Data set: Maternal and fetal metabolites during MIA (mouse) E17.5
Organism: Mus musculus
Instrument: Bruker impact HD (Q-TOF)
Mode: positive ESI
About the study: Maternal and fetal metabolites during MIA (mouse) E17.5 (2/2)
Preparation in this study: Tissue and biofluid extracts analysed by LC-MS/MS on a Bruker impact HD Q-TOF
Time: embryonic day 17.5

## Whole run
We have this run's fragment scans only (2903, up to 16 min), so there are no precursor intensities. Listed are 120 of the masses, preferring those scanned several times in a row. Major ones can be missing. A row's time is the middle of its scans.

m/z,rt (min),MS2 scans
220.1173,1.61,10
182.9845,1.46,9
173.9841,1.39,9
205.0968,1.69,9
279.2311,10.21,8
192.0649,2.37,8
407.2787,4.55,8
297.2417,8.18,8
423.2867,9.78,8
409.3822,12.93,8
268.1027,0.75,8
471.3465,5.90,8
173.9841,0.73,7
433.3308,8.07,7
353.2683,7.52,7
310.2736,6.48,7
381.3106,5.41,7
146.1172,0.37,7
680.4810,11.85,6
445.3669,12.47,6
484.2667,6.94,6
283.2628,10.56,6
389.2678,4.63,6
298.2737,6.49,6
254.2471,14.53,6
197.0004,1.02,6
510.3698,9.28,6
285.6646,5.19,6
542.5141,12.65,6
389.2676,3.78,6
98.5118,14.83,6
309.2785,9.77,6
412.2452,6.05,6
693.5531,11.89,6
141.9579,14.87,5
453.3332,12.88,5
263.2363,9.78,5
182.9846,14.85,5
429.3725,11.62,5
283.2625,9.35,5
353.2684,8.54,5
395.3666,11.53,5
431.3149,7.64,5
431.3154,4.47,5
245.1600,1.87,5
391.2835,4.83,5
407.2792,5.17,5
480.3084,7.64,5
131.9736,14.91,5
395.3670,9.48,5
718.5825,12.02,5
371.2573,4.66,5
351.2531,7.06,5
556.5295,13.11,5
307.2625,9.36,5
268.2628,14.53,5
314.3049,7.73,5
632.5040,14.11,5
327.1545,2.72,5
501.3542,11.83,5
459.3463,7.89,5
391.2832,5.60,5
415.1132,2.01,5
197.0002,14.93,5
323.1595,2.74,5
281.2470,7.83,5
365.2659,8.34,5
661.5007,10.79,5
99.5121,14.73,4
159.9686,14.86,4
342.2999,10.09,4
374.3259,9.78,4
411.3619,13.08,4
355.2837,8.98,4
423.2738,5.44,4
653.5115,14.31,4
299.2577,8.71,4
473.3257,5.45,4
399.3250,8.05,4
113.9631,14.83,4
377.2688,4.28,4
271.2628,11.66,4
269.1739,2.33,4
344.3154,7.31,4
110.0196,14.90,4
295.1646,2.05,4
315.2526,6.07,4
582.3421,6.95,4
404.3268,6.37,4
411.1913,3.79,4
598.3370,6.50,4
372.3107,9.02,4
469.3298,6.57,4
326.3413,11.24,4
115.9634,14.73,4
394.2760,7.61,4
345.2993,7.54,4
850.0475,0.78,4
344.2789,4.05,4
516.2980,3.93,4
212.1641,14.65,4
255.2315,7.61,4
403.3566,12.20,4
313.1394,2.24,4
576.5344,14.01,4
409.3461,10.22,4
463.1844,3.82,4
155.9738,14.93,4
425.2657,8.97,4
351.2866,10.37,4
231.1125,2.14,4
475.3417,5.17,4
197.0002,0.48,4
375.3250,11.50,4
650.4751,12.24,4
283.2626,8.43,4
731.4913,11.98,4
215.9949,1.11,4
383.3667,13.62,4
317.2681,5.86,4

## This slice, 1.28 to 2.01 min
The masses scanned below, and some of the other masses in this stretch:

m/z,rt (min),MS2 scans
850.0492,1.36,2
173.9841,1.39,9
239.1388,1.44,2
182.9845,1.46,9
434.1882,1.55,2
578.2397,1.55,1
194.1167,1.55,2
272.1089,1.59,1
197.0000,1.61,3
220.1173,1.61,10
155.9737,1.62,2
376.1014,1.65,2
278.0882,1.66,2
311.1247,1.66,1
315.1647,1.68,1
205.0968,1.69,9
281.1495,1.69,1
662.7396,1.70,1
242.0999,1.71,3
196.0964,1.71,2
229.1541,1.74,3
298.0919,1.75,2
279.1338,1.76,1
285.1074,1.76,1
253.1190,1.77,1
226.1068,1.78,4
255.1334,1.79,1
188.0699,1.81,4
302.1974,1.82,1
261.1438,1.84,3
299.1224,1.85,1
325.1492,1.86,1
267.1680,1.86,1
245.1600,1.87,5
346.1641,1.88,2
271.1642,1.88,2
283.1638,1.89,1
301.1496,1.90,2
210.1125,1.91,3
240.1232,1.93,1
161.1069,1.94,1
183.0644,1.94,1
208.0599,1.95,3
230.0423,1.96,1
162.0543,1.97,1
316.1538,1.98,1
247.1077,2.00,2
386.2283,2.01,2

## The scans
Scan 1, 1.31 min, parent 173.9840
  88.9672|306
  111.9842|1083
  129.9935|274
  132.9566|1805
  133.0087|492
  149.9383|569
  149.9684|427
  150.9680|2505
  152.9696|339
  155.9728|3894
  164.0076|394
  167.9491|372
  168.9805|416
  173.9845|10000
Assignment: Reads as inorganic or metal-containing ion.

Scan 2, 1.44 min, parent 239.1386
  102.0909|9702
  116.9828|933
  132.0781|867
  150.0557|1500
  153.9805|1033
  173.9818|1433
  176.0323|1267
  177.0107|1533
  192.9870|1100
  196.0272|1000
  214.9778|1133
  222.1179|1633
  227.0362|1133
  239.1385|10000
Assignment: C12H19N2O3+; most likely C12H18N2O3 as [M+H]+. No structure assigned.

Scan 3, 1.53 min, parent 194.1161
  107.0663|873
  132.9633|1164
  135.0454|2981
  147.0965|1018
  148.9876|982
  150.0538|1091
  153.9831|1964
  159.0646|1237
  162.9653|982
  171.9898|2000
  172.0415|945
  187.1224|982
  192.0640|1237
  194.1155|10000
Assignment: Tentative composition C11H16NO2+. This scan alone may not settle the call.

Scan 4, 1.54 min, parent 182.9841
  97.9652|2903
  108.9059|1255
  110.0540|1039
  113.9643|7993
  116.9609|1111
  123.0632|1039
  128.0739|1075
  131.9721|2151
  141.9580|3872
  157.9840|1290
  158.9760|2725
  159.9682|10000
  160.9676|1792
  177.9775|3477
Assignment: Reads as inorganic or metal-containing ion.

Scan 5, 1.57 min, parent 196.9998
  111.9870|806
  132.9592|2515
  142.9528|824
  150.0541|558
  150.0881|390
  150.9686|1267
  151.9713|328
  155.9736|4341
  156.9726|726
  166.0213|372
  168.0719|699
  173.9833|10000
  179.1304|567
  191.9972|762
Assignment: Reads as inorganic or metal-containing ion.

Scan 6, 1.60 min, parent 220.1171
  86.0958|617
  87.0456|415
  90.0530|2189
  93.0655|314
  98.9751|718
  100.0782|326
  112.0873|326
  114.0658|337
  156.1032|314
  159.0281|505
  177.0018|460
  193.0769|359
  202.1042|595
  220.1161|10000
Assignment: Composition C9H18NO5+; not identified further. This scan alone may not settle the call.

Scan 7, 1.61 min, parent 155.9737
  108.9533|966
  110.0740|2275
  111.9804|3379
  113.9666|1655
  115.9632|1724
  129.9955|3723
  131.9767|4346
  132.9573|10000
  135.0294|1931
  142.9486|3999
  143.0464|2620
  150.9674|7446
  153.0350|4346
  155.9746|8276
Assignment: Reads as inorganic or metal-containing ion.

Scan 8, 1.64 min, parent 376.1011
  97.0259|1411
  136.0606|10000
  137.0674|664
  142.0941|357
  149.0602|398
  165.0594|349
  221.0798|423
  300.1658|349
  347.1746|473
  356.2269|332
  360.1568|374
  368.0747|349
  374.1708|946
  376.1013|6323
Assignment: C12H19N5O7P+; most likely C12H18N5O7P as [M+H]+. No structure assigned.
Structure candidates for C12H18N5O7P [M+H]+, most likely first: CCOP(=O)(O)OCC1OC(n2cnc3c(N)ncnc32)C(O)C1O (31%); COC1C(COP(=O)(O)OC)OC(n2cnc3c(N)ncnc32)C1O (12%); COP(=O)(OC)OCC1OC(n2cnc3c(N)ncnc32)C(O)C1O (5%); not listed (52%)
Peak assignments: 97.0259: C3H3N3O+•; 221.0798: C6H14N4O3P+; 376.1013: C12H19N5O7P+ (precursor)

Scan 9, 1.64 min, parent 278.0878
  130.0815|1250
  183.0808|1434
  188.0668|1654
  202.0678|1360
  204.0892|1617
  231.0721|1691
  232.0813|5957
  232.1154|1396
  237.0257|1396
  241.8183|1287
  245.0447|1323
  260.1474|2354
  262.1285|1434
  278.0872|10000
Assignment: Neutral losses: CH2O2 to 232.0813.

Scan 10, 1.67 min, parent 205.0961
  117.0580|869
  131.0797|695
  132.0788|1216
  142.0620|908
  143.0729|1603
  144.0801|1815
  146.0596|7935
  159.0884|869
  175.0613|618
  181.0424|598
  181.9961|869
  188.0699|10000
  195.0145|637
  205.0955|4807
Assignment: C11H13N2O2+; most likely C11H12N2O2 as [M+H]+. No structure assigned. This scan alone may not settle the call.
Structure candidates for C11H12N2O2 [M+H]+, most likely first: Tryptophan, NC(Cc1c[nH]c2ccccc12)C(=O)O (23%); 2-(1H-indol-3-ylmethylamino)acetic acid, O=C(O)CNCc1c[nH]c2ccccc12 (11%); not listed (66%)
Peak assignments: 143.0729: C10H9N+•; 144.0801: C10H10N+ (loss of CH3NO2); 146.0596: C9H8NO+ (loss of C2H5NO); 188.0699: C11H10NO2+ (loss of NH3); 205.0955: C11H13N2O2+ (precursor)

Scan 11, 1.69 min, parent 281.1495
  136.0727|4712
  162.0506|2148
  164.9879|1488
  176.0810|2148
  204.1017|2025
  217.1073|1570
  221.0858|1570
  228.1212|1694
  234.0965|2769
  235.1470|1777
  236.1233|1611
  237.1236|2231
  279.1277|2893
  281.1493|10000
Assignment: Tentative composition C14H21N2O4+. The call may need more than this one scan.

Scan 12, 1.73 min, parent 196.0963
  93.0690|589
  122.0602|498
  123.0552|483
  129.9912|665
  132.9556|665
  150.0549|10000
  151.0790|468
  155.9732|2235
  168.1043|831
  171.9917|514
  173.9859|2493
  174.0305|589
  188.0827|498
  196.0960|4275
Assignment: C10H14NO3+; most likely C10H13NO3 as [M+H]+. No structure assigned.
Peak assignments: 93.0690: C7H9+; 122.0602: C7H8NO+ (loss of C3H6O2); 150.0549: C8H8NO2+ (loss of C2H6O); 196.0960: C10H14NO3+ (precursor)

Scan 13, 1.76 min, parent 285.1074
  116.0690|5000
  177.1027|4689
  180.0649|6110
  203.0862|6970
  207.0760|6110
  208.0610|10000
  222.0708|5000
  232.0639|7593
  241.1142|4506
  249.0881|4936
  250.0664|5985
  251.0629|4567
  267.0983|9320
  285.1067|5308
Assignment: Tentative composition C12H17N2O6+.

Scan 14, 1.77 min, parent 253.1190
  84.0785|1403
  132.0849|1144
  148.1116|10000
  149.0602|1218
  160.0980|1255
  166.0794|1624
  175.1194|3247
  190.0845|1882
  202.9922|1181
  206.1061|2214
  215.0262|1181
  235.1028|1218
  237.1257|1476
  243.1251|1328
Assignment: By mass alone: 148.1116 C10H14N+.

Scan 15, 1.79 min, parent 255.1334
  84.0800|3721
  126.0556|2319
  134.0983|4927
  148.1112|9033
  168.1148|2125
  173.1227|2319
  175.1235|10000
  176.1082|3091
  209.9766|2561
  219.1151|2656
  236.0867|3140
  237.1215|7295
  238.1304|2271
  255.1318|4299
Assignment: Tentative composition C12H19N2O4+.

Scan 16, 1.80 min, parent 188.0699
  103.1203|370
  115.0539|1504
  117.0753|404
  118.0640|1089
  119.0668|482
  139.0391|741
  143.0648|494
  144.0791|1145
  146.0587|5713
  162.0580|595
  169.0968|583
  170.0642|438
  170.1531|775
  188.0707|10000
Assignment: Composition C11H10NO2+; not identified further.
Peak assignments: 115.0539: C9H7+ (loss of C2H3NO2); 118.0640: C8H8N+ (loss of C3H2O2); 146.0587: C9H8NO+ (loss of C2H2O); 188.0707: C11H10NO2+ (precursor)

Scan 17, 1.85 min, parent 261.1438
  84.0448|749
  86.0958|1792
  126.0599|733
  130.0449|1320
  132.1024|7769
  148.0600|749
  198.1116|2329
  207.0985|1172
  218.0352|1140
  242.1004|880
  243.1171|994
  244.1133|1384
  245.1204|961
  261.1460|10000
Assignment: By mass alone: 86.0958 C5H12N+, 84.0448 C4H6NO+. Often a marker: 86.0958 (leucine or isoleucine immonium); isomers are possible.

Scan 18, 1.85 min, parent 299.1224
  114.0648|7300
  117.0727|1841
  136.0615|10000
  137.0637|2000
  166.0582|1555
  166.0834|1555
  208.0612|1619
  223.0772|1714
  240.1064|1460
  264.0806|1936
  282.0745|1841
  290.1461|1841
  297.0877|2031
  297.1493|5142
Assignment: Unknown.

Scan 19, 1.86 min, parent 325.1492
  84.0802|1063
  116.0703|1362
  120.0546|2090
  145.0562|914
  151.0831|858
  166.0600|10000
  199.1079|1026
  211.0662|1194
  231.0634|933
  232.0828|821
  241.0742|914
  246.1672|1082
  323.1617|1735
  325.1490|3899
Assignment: By mass alone: 120.0546 C6H6N3+, 116.0703 C5H10NO2+, 84.0802 C5H10N+.

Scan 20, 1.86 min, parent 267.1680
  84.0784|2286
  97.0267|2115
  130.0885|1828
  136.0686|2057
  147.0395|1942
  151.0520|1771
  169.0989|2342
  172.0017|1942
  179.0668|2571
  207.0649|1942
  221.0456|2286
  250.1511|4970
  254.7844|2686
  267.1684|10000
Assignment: Composition C12H24N2NaO3+; not identified further. Another ion of the same compound would help confirm this.

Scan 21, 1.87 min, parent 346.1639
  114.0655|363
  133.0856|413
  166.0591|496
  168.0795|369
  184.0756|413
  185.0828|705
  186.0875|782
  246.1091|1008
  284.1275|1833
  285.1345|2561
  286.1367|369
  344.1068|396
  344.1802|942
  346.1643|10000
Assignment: Tentative composition C19H24NO5+.
Structure candidates for C19H23NO5 [M+H]+, most likely first: COC(=O)C12CCC(=O)c3c(C)ccc(c31)N(C(=O)OC(C)(C)C)C2 (6%); COC(=O)C12CCC(=O)c3ccc(C)c(c31)N(C(=O)OC(C)(C)C)C2 (4%); not listed (90%)
Peak assignments: 168.0795: C12H10N+; 184.0756: C12H10NO+; 185.0828: C12H11NO+•; 284.1275: C17H18NO3+ (loss of C2H6O2); 285.1345: C17H19NO3+•; 346.1643: C19H24NO5+ (precursor)

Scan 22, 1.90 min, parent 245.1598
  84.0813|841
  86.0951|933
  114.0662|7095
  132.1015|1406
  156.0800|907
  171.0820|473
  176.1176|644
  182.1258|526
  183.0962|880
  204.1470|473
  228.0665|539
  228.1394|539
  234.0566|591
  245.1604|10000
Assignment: Tentative composition C10H21N4O3+. Class: Carboxylic acids and derivatives.
Peak assignments: 84.0813: C5H10N+; 86.0951: C5H12N+; 114.0662: C4H8N3O+; 132.1015: C6H14NO2+; 245.1604: C10H21N4O3+ (precursor)

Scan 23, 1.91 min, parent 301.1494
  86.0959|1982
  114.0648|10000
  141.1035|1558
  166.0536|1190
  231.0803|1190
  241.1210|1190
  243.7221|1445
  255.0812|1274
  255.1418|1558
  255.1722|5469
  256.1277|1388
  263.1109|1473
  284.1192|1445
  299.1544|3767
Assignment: Neutral losses: CH3NO to 256.1277. By mass alone: 86.0959 C5H12N+. Often a marker: 86.0959 (leucine or isoleucine immonium); isomers are possible.

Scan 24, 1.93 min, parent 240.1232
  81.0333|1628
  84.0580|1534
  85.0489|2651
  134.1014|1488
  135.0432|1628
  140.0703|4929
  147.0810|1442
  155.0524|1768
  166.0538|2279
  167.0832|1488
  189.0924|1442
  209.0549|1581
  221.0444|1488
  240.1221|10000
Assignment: By mass alone: 140.0703 C7H10NO2+, 81.0333 C5H5O+.

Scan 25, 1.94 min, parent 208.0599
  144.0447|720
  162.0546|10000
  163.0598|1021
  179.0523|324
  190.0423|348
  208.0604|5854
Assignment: C10H10NO4+; most likely C10H9NO4 as [M+H]+. No structure assigned. This scan alone may not settle the call.
Structure candidates for C10H9NO4 [M+H]+, most likely first: 2-(6-hydroxy-2-oxo-1,3-dihydroindol-3-yl)acetic acid, O=C(O)CC1C(=O)Nc2cc(O)ccc21 (7%); 2-(7-hydroxy-2-oxo-1,3-dihydroindol-3-yl)acetic acid, O=C(O)CC1C(=O)Nc2c(O)cccc21 (6%); 2-(5-hydroxy-2-oxo-1,3-dihydroindol-3-yl)acetic acid, O=C(O)CC1C(=O)Nc2ccc(O)cc21 (in silico) (4%); not listed (83%)
Peak assignments: 144.0447: C9H6NO+ (loss of CH2O2 + H2O); 162.0546: C9H8NO2+ (loss of CH2O2); 208.0604: C10H10NO4+ (precursor)

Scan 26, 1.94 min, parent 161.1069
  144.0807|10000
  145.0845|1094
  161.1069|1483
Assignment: Tentative composition C10H13N2+. The call may need more than this one scan.
Structure candidates for C10H12N2 [M+H]+, most likely first: Tryptamine, NCCc1c[nH]c2ccccc12 (11%); not listed (89%)
Peak assignments: 144.0807: C10H10N+ (loss of NH3); 161.1069: C10H13N2+ (precursor)

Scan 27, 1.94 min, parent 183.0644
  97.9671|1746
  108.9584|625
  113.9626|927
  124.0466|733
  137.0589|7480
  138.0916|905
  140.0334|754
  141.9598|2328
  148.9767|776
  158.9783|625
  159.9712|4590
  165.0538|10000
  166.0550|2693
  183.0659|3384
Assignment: Composition C9H11O4+; not identified further.
Structure candidates for C9H10O4 [M+H]+, most likely first: 3,5-Dihydroxyphenylpropionoic acid, O=C(O)CCc1cc(O)cc(O)c1 (38%); Dihydrocaffeic acid, O=C(O)CCc1ccc(O)c(O)c1 (13%); not listed (49%)
Peak assignments: 137.0589: C8H9O2+ (loss of CH2O2); 165.0538: C9H9O3+ (loss of H2O); 183.0659: C9H11O4+ (precursor)

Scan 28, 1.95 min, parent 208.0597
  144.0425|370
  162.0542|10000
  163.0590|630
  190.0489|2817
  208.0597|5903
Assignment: Composition C10H10NO4+; not identified further.
Peak assignments: 162.0542: C9H8NO2+ (loss of CH2O2); 190.0489: C10H8NO3+ (loss of H2O); 208.0597: C10H10NO4+ (precursor)

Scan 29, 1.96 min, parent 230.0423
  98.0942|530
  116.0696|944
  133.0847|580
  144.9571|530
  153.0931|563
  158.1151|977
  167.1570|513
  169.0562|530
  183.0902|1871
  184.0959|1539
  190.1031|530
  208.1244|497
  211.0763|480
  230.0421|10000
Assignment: Comes out with scan 25, and together they fit one molecule, C10H9NO4, as [M+H]+ there and [M+Na]+ here. So this ion is probably C10H9NNaO4+.

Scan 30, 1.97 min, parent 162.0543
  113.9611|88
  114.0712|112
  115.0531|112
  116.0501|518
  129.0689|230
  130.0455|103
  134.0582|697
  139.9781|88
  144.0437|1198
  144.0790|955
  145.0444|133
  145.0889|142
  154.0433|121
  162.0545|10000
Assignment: Composition C9H8NO2+; not identified further. Possibly formed in the source.

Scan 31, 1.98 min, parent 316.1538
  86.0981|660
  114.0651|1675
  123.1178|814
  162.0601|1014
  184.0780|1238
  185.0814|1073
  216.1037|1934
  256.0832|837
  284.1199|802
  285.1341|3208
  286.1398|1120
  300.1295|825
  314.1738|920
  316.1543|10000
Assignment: Tentative composition C18H22NO4+.

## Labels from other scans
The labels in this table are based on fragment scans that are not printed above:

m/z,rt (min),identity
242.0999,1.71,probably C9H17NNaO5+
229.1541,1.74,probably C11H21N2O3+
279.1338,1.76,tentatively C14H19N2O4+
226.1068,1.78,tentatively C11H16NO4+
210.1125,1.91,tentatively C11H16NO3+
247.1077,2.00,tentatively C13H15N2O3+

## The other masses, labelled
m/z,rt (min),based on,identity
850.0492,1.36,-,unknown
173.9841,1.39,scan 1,probably an inorganic or metal-containing ion
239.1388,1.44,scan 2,probably C12H18N2O3 [M+H]+
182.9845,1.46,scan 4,probably an inorganic or metal-containing ion
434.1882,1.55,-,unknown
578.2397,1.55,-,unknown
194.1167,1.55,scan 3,tentatively C11H16NO2+
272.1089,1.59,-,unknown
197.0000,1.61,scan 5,probably an inorganic or metal-containing ion
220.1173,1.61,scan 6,probably C9H18NO5+
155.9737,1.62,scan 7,probably an inorganic or metal-containing ion
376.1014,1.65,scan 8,probably C12H18N5O7P [M+H]+
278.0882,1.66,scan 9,unknown
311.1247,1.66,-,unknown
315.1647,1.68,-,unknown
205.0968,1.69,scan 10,probably C11H12N2O2 [M+H]+
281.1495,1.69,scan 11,tentatively C14H21N2O4+
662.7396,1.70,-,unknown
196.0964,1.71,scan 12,probably C10H13NO3 [M+H]+
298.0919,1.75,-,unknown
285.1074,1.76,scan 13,tentatively C12H17N2O6+
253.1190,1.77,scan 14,unknown
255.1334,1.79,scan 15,tentatively C12H19N2O4+
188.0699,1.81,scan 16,C11H10NO2+
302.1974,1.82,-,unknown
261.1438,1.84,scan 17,unknown
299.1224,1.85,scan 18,unknown
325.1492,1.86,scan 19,unknown
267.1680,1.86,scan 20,probably C12H24N2NaO3+
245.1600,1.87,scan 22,tentatively C10H21N4O3+
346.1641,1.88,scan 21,tentatively C19H24NO5+
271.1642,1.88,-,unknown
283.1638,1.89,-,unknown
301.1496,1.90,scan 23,unknown
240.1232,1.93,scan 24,unknown
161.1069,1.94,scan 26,tentatively C10H13N2+
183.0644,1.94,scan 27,C9H11O4+
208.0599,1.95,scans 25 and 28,probably C10H9NO4 [M+H]+
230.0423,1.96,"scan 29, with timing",probably [M+Na]+ of the molecule that gives 208.0599 (C10H9NO4)
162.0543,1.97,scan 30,probably C9H8NO2+
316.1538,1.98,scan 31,tentatively C18H22NO4+
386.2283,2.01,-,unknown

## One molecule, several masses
- At 1.95 min, 2 masses probably come from one molecule, C10H9NO4: 208.0599 [M+H]+ and 230.0423 [M+Na]+.